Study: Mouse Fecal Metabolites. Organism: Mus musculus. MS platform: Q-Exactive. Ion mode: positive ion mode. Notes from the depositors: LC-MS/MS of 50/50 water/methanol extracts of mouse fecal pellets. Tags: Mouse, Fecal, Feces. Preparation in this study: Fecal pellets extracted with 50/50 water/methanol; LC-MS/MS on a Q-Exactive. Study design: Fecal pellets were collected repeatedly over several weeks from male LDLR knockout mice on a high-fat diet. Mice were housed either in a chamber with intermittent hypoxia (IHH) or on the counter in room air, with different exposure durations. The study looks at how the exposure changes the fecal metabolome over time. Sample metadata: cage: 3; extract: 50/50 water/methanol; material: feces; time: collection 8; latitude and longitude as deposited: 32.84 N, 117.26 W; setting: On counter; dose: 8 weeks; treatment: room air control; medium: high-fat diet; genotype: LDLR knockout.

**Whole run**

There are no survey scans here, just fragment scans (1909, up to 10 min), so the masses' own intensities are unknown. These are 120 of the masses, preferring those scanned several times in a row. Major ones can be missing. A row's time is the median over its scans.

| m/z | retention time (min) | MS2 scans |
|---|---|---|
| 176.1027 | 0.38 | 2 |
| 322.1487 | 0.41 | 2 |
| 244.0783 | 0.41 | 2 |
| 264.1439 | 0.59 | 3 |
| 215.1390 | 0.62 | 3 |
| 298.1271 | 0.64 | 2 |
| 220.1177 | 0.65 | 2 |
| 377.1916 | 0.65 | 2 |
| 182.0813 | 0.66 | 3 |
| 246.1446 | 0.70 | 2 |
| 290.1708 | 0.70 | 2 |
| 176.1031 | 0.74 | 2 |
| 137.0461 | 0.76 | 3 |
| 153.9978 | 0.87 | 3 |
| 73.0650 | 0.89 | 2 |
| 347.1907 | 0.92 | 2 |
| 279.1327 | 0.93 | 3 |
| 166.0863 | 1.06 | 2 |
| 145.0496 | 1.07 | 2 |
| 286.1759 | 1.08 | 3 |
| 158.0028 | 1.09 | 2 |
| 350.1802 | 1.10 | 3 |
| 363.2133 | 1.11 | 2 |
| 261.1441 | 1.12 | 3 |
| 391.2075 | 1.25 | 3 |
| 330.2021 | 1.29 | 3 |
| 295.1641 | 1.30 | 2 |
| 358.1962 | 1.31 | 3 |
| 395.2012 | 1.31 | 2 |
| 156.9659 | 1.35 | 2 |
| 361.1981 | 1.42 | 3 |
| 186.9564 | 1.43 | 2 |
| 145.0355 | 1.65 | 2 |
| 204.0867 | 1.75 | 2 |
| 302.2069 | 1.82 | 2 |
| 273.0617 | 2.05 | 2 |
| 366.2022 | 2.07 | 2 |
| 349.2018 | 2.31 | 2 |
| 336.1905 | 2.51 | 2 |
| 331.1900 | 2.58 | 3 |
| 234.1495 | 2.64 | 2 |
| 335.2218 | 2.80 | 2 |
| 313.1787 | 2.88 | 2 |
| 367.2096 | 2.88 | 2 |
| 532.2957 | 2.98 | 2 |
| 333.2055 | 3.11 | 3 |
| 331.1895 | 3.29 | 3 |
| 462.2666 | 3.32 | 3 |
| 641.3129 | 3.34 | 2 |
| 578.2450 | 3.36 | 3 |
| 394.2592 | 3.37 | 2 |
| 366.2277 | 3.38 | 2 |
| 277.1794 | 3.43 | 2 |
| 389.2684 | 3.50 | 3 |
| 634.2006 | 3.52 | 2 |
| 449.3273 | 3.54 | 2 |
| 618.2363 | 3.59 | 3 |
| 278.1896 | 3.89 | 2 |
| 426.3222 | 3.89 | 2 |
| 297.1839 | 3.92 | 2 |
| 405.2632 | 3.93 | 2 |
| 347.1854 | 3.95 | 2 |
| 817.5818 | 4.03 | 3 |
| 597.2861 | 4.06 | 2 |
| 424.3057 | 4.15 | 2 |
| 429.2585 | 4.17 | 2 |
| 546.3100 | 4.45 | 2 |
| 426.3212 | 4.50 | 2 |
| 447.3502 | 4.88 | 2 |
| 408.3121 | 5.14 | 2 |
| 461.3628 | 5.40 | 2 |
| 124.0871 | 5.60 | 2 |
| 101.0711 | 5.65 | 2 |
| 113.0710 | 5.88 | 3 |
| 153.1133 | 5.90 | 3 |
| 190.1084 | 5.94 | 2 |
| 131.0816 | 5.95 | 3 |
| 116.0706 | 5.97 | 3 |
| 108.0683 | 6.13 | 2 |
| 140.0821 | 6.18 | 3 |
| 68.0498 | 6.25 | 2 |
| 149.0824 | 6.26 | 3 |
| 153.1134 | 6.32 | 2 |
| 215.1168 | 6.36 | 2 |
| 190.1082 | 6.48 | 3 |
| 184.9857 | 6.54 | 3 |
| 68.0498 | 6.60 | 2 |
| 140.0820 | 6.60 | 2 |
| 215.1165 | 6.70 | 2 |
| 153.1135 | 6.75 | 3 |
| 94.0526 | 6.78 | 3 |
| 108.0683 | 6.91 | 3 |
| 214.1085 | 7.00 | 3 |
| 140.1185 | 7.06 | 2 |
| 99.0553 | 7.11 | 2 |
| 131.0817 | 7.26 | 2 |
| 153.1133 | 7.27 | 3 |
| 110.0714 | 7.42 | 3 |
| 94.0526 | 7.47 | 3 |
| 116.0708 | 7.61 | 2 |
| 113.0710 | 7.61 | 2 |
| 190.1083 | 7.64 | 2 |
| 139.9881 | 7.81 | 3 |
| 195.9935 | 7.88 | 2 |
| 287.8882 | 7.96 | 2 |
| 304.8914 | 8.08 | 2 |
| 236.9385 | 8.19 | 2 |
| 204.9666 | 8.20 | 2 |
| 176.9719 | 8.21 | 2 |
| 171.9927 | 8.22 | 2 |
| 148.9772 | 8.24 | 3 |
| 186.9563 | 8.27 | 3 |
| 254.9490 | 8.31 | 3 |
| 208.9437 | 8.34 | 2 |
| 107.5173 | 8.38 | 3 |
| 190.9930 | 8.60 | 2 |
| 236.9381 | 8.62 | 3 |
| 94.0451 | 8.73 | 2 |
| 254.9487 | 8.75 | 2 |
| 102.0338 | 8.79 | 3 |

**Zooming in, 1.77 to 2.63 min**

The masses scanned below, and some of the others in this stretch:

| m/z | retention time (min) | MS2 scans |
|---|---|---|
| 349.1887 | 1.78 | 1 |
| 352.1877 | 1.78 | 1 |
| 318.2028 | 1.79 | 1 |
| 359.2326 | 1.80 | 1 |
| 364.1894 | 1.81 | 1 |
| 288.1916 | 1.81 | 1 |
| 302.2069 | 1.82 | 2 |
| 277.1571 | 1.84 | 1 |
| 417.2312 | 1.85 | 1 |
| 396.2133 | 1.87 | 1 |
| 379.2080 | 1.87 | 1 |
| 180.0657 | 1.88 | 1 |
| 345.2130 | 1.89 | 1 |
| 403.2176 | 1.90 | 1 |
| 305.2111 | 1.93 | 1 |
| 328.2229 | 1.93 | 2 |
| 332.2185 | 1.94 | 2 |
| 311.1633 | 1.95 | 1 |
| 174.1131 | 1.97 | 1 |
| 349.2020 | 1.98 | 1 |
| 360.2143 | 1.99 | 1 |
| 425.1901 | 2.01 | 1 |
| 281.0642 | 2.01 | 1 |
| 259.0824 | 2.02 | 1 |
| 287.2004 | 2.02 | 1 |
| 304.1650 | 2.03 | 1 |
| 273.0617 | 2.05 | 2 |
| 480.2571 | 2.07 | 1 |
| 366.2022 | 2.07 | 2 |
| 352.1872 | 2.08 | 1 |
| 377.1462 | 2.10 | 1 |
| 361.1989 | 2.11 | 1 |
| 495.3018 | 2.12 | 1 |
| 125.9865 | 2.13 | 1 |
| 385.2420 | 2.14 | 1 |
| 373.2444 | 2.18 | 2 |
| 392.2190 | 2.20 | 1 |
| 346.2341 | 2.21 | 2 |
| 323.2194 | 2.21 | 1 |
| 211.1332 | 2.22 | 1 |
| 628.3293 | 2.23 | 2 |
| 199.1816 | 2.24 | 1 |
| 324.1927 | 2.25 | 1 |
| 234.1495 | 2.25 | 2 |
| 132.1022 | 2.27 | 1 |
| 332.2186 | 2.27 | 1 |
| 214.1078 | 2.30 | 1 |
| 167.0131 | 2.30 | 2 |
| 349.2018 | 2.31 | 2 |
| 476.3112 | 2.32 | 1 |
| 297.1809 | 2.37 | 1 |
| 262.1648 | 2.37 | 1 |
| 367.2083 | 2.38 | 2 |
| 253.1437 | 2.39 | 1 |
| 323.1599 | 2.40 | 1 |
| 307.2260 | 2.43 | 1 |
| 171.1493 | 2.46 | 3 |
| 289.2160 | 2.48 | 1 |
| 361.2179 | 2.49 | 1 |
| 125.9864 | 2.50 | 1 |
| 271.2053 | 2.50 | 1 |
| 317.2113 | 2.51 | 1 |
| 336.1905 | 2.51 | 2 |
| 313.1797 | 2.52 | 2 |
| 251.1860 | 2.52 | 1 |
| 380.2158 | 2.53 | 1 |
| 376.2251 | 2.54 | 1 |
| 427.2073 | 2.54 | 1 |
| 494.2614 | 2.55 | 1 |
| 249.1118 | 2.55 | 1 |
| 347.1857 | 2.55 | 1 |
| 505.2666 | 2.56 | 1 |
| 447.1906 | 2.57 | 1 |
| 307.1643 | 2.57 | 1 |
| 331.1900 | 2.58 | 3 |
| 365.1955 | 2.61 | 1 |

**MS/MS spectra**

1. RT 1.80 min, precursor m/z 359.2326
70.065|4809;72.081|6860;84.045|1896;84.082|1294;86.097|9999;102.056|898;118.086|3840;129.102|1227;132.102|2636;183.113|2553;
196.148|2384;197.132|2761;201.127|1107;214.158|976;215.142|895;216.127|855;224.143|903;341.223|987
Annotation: Ion C21H31N2O3+; neutral C21H30N2O3, RDBE 8; structure open.
Fragment ions:
  70.065 C4H8N+
  72.081 C4H10N+
  84.045 C4H6NO+
  84.082 C5H10N+
  86.097 C5H12N+
  102.056 C4H8NO2+
  118.086 C5H12NO2+
  129.102 C6H13N2O+
  132.102 C6H14NO2+
  183.113 C9H15N2O2+
  197.132 C15H17+
  201.127 C14H17O+
  214.158 C15H20N+
  215.142 C15H19O+
  224.143 C16H18N+
  341.223 C21H29N2O2+

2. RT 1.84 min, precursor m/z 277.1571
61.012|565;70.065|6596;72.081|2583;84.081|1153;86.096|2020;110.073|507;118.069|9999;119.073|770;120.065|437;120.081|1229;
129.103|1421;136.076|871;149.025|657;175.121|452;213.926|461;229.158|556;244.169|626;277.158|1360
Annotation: Likely formula C12H24N2O3S ([M+H]+, ion C12H25N2O3S+). Class: Carboxylic acids and derivatives.
Fragment ions:
  61.012 C2H5S+
  70.065 C4H8N+
  72.081 C4H10N+
  84.081 C5H10N+
  86.096 C5H12N+
  118.069 C5H12NS+
  120.065 C4H10NO3+
  120.081 C8H10N+
  129.103 C6H13N2O+
  136.076 C8H10NO+
  277.158 C12H25N2O3S+ precursor

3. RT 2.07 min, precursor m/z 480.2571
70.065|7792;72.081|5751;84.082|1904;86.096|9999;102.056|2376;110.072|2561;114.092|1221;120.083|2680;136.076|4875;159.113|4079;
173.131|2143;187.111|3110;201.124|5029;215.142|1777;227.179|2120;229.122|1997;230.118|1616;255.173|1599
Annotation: Small ions: 114.092 C6H12NO+, 102.056 C4H8NO2+, 86.096 C5H12N+, 84.082 C5H10N+, 72.081 C4H10N+, 70.065 C4H8N+. No confident formula. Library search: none.

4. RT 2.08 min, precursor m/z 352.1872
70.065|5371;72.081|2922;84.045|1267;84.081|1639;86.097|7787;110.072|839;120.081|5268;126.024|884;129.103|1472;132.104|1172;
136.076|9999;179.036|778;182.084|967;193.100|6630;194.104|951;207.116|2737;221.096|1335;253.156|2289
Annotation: Tentatively Gly-Tyr-Ile, CCC(C)C(NC(=O)C(Cc1ccc(O)cc1)NC(=O)CN)C(=O)O or a related isomer (C17H25N3O5, [M+H]+).
Ranked candidates for C17H25N3O5 [M+H]+:
  Gly-Tyr-Ile, CCC(C)C(NC(=O)C(Cc1ccc(O)cc1)NC(=O)CN)C(=O)O, p=8%
  Gly-Tyr-Leu, CC(C)CC(NC(=O)C(Cc1ccc(O)cc1)NC(=O)CN)C(=O)O, p=5%
  Gly-Leu-Tyr, CC(C)CC(NC(=O)CN)C(=O)NC(Cc1ccc(O)cc1)C(=O)O, p=4%
  none of these, p=83%
Fragment ions:
  70.065 C4H8N+
  72.081 C4H10N+
  84.045 C4H6NO+
  84.081 C5H10N+
  86.097 C5H12N+
  110.072 C5H8N3+
  120.081 C8H10N+
  129.103 C6H13N2O+
  136.076 C8H10NO+
  193.100 C15H13+
  207.116 C16H15+
  221.096 C16H13O+
  253.156 C13H21N2O3+

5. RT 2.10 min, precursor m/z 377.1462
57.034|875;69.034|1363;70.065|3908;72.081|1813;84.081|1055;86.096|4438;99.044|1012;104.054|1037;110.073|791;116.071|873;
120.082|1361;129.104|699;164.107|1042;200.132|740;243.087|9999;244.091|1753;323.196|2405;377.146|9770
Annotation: [M+H]+ of C17H20N4O6, probably Riboflavin, Cc1cc2nc3c(=O)[nH]c(=O)nc-3n(CC(O)C(O)C(O)CO)c2cc1C. Class: Pteridines and derivatives.
Ranked candidates for C17H20N4O6 [M+H]+:
  Riboflavin, Cc1cc2nc3c(=O)[nH]c(=O)nc-3n(CC(O)C(O)C(O)CO)c2cc1C, p=82%
  Cc1cc2nc3[nH]c(=O)n(CC(O)C(O)C(O)CO)c(=O)c3nc2cc1C, p=4%
  none of these, p=14%
Fragment ions:
  57.034 C3H5O+
  69.034 C4H5O+
  70.065 C4H8N+
  72.081 C4H10N+
  84.081 C5H10N+
  86.096 C5H12N+
  99.044 C5H7O2+
  116.071 C5H10NO2+
  164.107 C10H14NO+
  377.146 C17H21N4O6+ precursor

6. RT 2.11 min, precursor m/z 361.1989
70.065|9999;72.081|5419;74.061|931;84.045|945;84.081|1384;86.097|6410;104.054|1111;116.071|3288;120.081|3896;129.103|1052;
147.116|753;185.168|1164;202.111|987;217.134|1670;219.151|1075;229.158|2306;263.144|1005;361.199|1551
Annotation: Precursor loses C5H8O4 to 229.158, C6H8O6 to 185.168. Small ions: 120.081 C8H10N+, 116.071 C5H10NO2+, 86.097 C5H12N+, 84.081 C5H10N+, 84.045 C4H6NO+, 74.061 C3H8NO+, 72.081 C4H10N+, 70.065 C4H8N+. No confident formula. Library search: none.

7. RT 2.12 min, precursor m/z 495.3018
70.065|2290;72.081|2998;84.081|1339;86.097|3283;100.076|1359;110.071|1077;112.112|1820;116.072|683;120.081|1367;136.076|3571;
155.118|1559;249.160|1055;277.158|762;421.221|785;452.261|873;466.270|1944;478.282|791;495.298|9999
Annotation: Small ions: 120.081 C8H10N+, 112.112 C7H14N+, 86.097 C5H12N+, 84.081 C5H10N+, 72.081 C4H10N+, 70.065 C4H8N+. No confident formula. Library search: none.

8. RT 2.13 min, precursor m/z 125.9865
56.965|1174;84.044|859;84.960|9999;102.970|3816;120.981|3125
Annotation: Reads as calcium adduct ion (CaC3H4NO2+).

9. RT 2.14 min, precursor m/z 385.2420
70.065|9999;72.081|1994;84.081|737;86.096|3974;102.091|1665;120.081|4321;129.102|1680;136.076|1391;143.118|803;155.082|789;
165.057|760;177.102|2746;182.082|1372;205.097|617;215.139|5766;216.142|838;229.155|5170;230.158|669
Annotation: Likely formula C18H32N4O5 ([M+H]+, ion C18H33N4O5+). A better scan would help confirm this.
Fragment ions:
  70.065 C4H8N+
  72.081 C4H10N+
  84.081 C5H10N+
  86.096 C5H12N+
  102.091 C5H12NO+
  120.081 C8H10N+
  129.102 C6H13N2O+
  136.076 C8H10NO+
  143.118 C7H15N2O+
  155.082 C7H11N2O2+
  177.102 C10H13N2O+
  182.082 C9H12NO3+
  205.097 C11H13N2O2+
  215.139 C10H19N2O3+
  229.155 C11H21N2O3+

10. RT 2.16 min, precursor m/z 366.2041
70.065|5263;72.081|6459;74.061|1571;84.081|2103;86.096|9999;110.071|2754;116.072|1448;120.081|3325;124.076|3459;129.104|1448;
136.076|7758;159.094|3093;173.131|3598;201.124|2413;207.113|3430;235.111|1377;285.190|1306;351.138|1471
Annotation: Tentatively Ser-Ile-Phe, CCC(C)C(NC(=O)C(N)CO)C(=O)NC(Cc1ccccc1)C(=O)O or a related isomer (C18H27N3O5, [M+H]+). Class: Polypeptides.
Fragment ions:
  70.065 C4H8N+
  72.081 C4H10N+
  74.061 C3H8NO+
  84.081 C5H10N+
  86.096 C5H12N+
  110.071 C5H8N3+
  120.081 C8H10N+
  124.076 C7H10NO+
  136.076 C8H10NO+
  201.124 C9H17N2O3+
  207.113 C11H15N2O2+
  235.111 C17H15O+

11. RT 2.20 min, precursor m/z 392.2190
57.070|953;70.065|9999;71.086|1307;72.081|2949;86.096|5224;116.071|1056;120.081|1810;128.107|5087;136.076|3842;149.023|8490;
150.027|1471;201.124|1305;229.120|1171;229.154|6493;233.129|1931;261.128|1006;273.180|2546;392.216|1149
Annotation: Tentatively Tyr-Pro-Ile, CCC(C)C(NC(=O)C1CCCN1C(=O)C(N)Cc1ccc(O)cc1)C(=O)O or a related isomer (C20H29N3O5, [M+H]+).
Fragment ions:
  57.070 C4H9+
  70.065 C4H8N+
  71.086 C5H11+
  72.081 C4H10N+
  86.096 C5H12N+
  116.071 C5H10NO2+
  120.081 C8H10N+
  128.107 C7H14NO+
  136.076 C8H10NO+
  149.023 C8H5O3+
  201.124 C9H17N2O3+
  229.120 C13H15N3O+•
  229.154 C11H21N2O3+
  233.129 C13H17N2O2+
  261.128 C19H17O+
  273.180 C13H25N2O4+
  392.216 C20H30N3O5+ precursor

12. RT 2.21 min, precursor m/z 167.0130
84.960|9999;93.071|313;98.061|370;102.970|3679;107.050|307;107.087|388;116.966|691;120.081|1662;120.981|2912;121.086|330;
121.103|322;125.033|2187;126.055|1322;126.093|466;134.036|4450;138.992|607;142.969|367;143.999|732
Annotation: Reads as calcium adduct ion (CaC5H7N2O2+). A better scan would help confirm this.

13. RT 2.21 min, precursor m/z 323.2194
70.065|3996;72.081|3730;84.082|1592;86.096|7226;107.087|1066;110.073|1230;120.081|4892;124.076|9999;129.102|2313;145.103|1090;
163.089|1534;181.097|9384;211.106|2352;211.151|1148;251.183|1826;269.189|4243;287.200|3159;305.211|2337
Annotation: Precursor loses H2O to 305.211, 2 H2O to 287.200, 3 H2O to 269.189. Small ions: 120.081 C8H10N+, 107.087 C8H11+, 86.096 C5H12N+, 84.082 C5H10N+, 72.081 C4H10N+, 70.065 C4H8N+. No confident formula. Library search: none.

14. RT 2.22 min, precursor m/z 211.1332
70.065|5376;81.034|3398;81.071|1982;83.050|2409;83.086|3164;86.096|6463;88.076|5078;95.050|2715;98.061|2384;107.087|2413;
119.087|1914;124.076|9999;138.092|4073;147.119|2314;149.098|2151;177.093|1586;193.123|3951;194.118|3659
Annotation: Precursor loses H2O to 193.123. Small ions: 138.092 C8H12NO+, 119.087 C9H11+, 107.087 C8H11+, 95.050 C6H7O+, 88.076 C4H10NO+, 86.096 C5H12N+, 83.086 C6H11+, 83.050 C5H7O+, 81.071 C6H9+, 81.034 C5H5O+. No confident formula. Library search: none.

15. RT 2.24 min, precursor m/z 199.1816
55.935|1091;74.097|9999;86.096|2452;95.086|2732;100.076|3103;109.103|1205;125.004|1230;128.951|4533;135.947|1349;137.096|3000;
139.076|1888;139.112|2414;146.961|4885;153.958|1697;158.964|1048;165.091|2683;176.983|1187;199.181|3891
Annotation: Best ion formula, uncertain: C11H23N2O+. A better scan would help confirm this.

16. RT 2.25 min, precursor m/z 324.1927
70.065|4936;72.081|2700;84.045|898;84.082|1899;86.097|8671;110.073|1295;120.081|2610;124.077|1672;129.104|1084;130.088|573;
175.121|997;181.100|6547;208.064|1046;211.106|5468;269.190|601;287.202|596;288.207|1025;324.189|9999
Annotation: Small ions: 120.081 C8H10N+, 86.097 C5H12N+, 84.082 C5H10N+, 84.045 C4H6NO+, 72.081 C4H10N+, 70.065 C4H8N+. No confident formula. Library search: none.

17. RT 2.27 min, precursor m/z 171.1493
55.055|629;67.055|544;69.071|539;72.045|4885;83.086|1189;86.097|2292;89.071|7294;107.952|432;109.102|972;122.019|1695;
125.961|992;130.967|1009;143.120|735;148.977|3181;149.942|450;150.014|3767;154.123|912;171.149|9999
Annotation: Tentatively 3-Cyclohexyl-1,1-dimethylurea, CN(C)C(=O)NC1CCCCC1 (C9H18N2O, [M+H]+).
Ranked candidates for C9H18N2O [M+H]+:
  3-Cyclohexyl-1,1-dimethylurea, CN(C)C(=O)NC1CCCCC1, p=61%
  none of these, p=39%
Fragment ions:
  55.055 C4H7+
  67.055 C5H7+
  69.071 C5H9+
  72.045 C3H6NO+
  83.086 C6H11+
  86.097 C5H12N+
  89.071 C3H9N2O+
  109.102 C8H13+
  154.123 C9H16NO+
  171.149 C9H19N2O+ precursor

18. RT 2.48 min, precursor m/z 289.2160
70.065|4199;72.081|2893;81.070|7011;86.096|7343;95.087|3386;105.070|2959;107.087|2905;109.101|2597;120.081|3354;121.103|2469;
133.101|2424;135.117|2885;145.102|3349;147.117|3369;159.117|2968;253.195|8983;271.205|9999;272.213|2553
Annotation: Precursor loses H2O to 271.205, 2 H2O to 253.195. Small ions: 159.117 C12H15+, 147.117 C11H15+, 145.102 C11H13+, 135.117 C10H15+, 133.101 C10H13+, 109.101 C8H13+, 105.070 C8H9+, 95.087 C7H11+, 86.096 C5H12N+, 81.070 C6H9+, 72.081 C4H10N+, 70.065 C4H8N+. No confident formula. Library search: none.

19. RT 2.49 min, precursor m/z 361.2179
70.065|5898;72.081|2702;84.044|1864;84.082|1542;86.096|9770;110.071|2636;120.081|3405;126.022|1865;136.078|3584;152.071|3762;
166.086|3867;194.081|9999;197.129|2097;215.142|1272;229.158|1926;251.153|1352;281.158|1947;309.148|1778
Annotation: Small ions: 120.081 C8H10N+, 86.096 C5H12N+, 84.082 C5H10N+, 84.044 C4H6NO+, 72.081 C4H10N+, 70.065 C4H8N+. No confident formula. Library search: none.

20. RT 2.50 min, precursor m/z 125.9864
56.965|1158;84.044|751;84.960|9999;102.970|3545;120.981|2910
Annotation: Reads as calcium adduct ion (CaC3H4NO2+).

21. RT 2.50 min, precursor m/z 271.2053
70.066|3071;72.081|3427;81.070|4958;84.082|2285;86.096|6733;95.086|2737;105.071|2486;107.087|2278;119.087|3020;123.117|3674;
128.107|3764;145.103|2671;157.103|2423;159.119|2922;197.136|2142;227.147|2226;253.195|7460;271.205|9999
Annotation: Precursor loses H2O to 253.195. Small ions: 123.117 C9H15+, 107.087 C8H11+, 105.071 C8H9+, 95.086 C7H11+, 81.070 C6H9+, 70.066 C4H8N+. No confident formula. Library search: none.

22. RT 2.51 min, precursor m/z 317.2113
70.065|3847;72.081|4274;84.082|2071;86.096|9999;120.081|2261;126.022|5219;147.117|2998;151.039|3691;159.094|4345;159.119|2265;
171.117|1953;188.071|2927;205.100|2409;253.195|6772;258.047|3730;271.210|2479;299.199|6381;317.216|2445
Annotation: Precursor loses CH2O2 + H2O to 253.195. Small ions: 171.117 C13H15+, 147.117 C11H15+, 86.096 C5H12N+, 84.082 C5H10N+, 72.081 C4H10N+, 70.065 C4H8N+. No confident formula. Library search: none.

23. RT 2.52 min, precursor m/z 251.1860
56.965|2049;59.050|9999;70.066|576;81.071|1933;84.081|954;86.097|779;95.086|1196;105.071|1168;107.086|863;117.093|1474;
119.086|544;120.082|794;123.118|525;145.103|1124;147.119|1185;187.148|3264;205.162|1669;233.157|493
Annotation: Best ion formula, uncertain: C12H27O5+. Class: Organooxygen compounds.
Ranked candidates for C12H26O5 [M+H]+:
  Tetrapropylene glycol, CC(O)COC(C)COC(C)COC(C)CO, p=46%
  none of these, p=54%
Fragment ions:
  59.050 C3H7O+
  81.071 C6H9+
  95.086 C7H11+
  105.071 C8H9+
  107.086 C8H11+
  119.086 C9H11+

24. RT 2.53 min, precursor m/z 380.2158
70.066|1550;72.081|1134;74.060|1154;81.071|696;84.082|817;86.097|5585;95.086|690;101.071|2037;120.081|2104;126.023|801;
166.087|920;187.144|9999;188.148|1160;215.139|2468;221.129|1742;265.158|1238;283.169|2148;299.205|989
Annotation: Likely formula C19H29N3O5 ([M+H]+, ion C19H30N3O5+). Class: Polypeptides.
Ranked candidates for C19H29N3O5 [M+H]+:
  Thr-Ile-Phe, CCC(C)C(NC(=O)C(N)C(C)O)C(=O)NC(Cc1ccccc1)C(=O)O, p=10%
  Thr-Leu-Phe, CC(C)CC(NC(=O)C(N)C(C)O)C(=O)NC(Cc1ccccc1)C(=O)O, p=6%
  none of these, p=84%
Fragment ions:
  70.066 C4H8N+
  72.081 C4H10N+
  74.060 C3H8NO+
  81.071 C6H9+
  84.082 C5H10N+
  86.097 C5H12N+
  95.086 C7H11+
  101.071 C4H9N2O+
  120.081 C8H10N+
  166.087 C9H12NO2+
  187.144 C9H19N2O2+
  215.139 C10H19N2O3+
  221.129 C12H17N2O2+
  265.158 C17H19N3+•
  283.169 C17H21N3O+•

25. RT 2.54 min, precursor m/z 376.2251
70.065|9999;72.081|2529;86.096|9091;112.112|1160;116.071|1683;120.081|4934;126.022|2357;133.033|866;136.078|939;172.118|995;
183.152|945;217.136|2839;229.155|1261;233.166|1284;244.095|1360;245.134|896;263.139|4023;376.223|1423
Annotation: Likely formula C20H29N3O4 ([M+H]+, ion C20H30N3O4+).
Fragment ions:
  70.065 C4H8N+
  72.081 C4H10N+
  86.096 C5H12N+
  112.112 C7H14N+
  116.071 C5H10NO2+
  120.081 C8H10N+
  229.155 C11H21N2O3+
  233.166 C14H21N2O+
  244.095 C14H14NO3+
  245.134 C19H17+
  263.139 C14H19N2O3+
  376.223 C20H30N3O4+ precursor

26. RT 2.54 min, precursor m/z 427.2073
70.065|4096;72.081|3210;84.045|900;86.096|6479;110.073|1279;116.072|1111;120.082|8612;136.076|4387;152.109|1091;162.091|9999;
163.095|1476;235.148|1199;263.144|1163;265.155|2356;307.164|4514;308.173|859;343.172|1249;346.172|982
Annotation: Best ion formula, uncertain: C20H31N2O8+.
Fragment ions:
  70.065 C4H8N+
  72.081 C4H10N+
  84.045 C4H6NO+
  86.096 C5H12N+
  136.076 C8H10NO+
  162.091 C10H12NO+
  235.148 C18H19+
  263.144 C19H19O+
  265.155 C14H21N2O3+
  307.164 C16H23N2O4+

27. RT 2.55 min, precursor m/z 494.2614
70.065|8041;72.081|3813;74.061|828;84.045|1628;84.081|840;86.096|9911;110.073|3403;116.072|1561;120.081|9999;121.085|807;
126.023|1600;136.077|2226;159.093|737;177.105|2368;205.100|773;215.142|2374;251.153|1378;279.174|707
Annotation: Best ion formula, uncertain: C23H36N5O7+.
Fragment ions:
  70.065 C4H8N+
  72.081 C4H10N+
  74.061 C3H8NO+
  84.045 C4H6NO+
  84.081 C5H10N+
  86.096 C5H12N+
  116.072 C5H10NO2+
  120.081 C8H10N+
  205.100 C16H13+
  215.142 C15H19O+
  251.153 C17H19N2+
  279.174 C20H23O+

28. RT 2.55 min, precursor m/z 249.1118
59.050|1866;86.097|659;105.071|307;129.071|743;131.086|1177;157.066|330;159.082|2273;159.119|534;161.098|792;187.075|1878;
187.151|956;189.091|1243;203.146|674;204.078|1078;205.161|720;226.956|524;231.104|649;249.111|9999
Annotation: Precursor loses C2H4O2 to 189.091. Small ions: 131.086 C10H11+, 105.071 C8H9+, 86.097 C5H12N+, 59.050 C3H7O+. No confident formula. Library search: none.

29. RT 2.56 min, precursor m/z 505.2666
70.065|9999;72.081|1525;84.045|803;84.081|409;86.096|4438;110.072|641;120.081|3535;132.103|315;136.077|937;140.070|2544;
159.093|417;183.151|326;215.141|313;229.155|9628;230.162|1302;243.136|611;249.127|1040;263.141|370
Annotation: Best ion formula, uncertain: C25H37N4O7+.
Fragment ions:
  70.065 C4H8N+
  72.081 C4H10N+
  84.045 C4H6NO+
  84.081 C5H10N+
  86.096 C5H12N+
  110.072 C5H8N3+
  120.081 C8H10N+
  140.070 C7H10NO2+
  229.155 C11H21N2O3+
  249.127 C18H17O+

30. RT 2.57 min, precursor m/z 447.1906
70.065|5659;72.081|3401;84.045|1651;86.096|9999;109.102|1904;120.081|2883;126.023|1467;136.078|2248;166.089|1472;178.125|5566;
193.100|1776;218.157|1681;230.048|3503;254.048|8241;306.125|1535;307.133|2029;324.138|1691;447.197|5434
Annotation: Small ions: 120.081 C8H10N+, 109.102 C8H13+, 86.096 C5H12N+, 84.045 C4H6NO+, 72.081 C4H10N+, 70.065 C4H8N+. No confident formula. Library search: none.

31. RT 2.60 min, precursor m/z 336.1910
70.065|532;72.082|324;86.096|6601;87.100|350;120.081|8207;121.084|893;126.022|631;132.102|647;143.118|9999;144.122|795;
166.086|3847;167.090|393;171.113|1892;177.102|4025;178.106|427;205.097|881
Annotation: Tentatively Gly-Leu-Phe, CC(C)CC(NC(=O)CN)C(=O)NC(Cc1ccccc1)C(=O)O or a related isomer (C17H25N3O4, [M+H]+).
Ranked candidates for C17H25N3O4 [M+H]+:
  Gly-Leu-Phe, CC(C)CC(NC(=O)CN)C(=O)NC(Cc1ccccc1)C(=O)O, p=29%
  Gly-Phe-Leu, CC(C)CC(NC(=O)C(Cc1ccccc1)NC(=O)CN)C(=O)O, p=5%
  Gly-Phe-Ile, CCC(C)C(NC(=O)C(Cc1ccccc1)NC(=O)CN)C(=O)O, p=5%
  Gly-Ile-Phe, CCC(C)C(NC(=O)CN)C(=O)NC(Cc1ccccc1)C(=O)O, p=5%
  none of these, p=56%
Fragment ions:
  70.065 C4H8N+
  86.096 C5H12N+
  120.081 C8H10N+
  132.102 C6H14NO2+
  143.118 C7H15N2O+
  166.086 C9H12NO2+
  171.113 C8H15N2O2+
  177.102 C10H13N2O+
  205.097 C11H13N2O2+

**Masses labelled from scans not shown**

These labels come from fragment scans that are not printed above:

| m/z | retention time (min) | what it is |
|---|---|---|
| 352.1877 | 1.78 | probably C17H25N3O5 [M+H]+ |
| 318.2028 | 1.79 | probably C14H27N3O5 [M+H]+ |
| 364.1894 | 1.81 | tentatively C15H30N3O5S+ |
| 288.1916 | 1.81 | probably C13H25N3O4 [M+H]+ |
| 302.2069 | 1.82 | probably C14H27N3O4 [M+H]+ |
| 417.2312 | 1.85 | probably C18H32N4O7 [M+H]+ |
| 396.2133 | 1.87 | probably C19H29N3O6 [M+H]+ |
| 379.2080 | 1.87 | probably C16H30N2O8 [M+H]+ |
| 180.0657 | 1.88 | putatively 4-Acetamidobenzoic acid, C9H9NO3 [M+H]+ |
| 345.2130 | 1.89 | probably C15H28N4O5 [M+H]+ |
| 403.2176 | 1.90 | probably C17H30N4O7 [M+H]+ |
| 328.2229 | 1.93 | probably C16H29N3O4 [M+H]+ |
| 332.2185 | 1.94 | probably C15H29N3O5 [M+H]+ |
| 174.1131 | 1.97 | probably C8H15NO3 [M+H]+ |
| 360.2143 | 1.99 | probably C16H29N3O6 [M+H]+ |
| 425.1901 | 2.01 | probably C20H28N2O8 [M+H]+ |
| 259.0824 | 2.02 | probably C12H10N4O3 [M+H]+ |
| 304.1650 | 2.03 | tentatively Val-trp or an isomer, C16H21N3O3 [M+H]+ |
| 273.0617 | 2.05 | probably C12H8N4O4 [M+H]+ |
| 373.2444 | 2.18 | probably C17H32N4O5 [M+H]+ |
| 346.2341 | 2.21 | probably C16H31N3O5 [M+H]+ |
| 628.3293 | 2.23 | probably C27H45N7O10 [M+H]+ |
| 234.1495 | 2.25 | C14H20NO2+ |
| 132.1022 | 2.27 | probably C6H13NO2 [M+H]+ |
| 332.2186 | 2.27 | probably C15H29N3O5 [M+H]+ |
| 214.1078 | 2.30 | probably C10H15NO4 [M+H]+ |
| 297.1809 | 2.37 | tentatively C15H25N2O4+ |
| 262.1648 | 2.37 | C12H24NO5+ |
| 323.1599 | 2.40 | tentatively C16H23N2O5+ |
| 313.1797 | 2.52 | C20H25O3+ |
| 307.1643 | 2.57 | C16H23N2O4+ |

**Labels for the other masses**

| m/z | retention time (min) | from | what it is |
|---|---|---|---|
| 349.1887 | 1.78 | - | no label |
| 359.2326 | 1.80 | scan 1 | C21H31N2O3+ |
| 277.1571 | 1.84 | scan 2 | probably C12H24N2O3S [M+H]+ |
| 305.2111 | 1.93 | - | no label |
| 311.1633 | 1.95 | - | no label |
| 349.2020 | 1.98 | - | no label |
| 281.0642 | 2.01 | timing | probably [M+Na]+ of the molecule that gives 259.0824 (C12H10N4O3) |
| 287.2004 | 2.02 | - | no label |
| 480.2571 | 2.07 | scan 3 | no label |
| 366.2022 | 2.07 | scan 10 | tentatively Ser-Ile-Phe or an isomer, C18H27N3O5 [M+H]+ |
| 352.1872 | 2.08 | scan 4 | tentatively Gly-Tyr-Ile or an isomer, C17H25N3O5 [M+H]+ |
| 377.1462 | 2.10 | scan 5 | likely Riboflavin, C17H20N4O6 [M+H]+ |
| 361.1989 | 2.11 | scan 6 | no label |
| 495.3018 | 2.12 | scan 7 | no label |
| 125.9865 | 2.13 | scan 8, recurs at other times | probably a calcium adduct ion (perhaps background, or a peak's tail) |
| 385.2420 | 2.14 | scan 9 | probably C18H32N4O5 [M+H]+ |
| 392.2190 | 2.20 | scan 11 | tentatively Tyr-Pro-Ile or an isomer, C20H29N3O5 [M+H]+ |
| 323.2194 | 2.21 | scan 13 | no label |
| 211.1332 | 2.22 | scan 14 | no label |
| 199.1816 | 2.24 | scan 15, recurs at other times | tentatively C11H23N2O+ (perhaps background, or a peak's tail) |
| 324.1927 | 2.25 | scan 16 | no label |
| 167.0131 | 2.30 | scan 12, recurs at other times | probably a calcium adduct ion (perhaps background, or a peak's tail) |
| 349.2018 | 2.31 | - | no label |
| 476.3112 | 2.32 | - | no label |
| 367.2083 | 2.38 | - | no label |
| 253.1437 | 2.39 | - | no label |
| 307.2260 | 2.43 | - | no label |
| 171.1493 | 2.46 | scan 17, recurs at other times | tentatively 3-Cyclohexyl-1,1-dimethylurea, C9H18N2O [M+H]+ (perhaps background, or a peak's tail) |
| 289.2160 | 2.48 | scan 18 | no label |
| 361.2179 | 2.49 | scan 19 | no label |
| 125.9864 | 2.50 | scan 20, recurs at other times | probably a calcium adduct ion (perhaps background, or a peak's tail) |
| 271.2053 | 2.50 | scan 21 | no label |
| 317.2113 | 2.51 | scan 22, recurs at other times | no label (perhaps background, or a peak's tail) |
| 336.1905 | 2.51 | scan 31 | tentatively Gly-Leu-Phe or an isomer, C17H25N3O4 [M+H]+ |
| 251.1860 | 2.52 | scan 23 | tentatively C12H27O5+ |
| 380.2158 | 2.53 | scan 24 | probably C19H29N3O5 [M+H]+ |
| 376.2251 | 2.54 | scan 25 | probably C20H29N3O4 [M+H]+ |
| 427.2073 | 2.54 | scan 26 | tentatively C20H31N2O8+ |
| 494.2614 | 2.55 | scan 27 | tentatively C23H36N5O7+ |
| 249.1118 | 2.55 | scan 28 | no label |
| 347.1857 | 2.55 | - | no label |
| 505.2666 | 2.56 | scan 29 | tentatively C25H37N4O7+ |
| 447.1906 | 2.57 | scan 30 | no label |
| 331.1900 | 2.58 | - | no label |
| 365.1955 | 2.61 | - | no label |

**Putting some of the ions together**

- At 2.02 min, 2 masses probably come from one molecule, C12H10N4O3: 259.0824 [M+H]+ and 281.0642 [M+Na]+.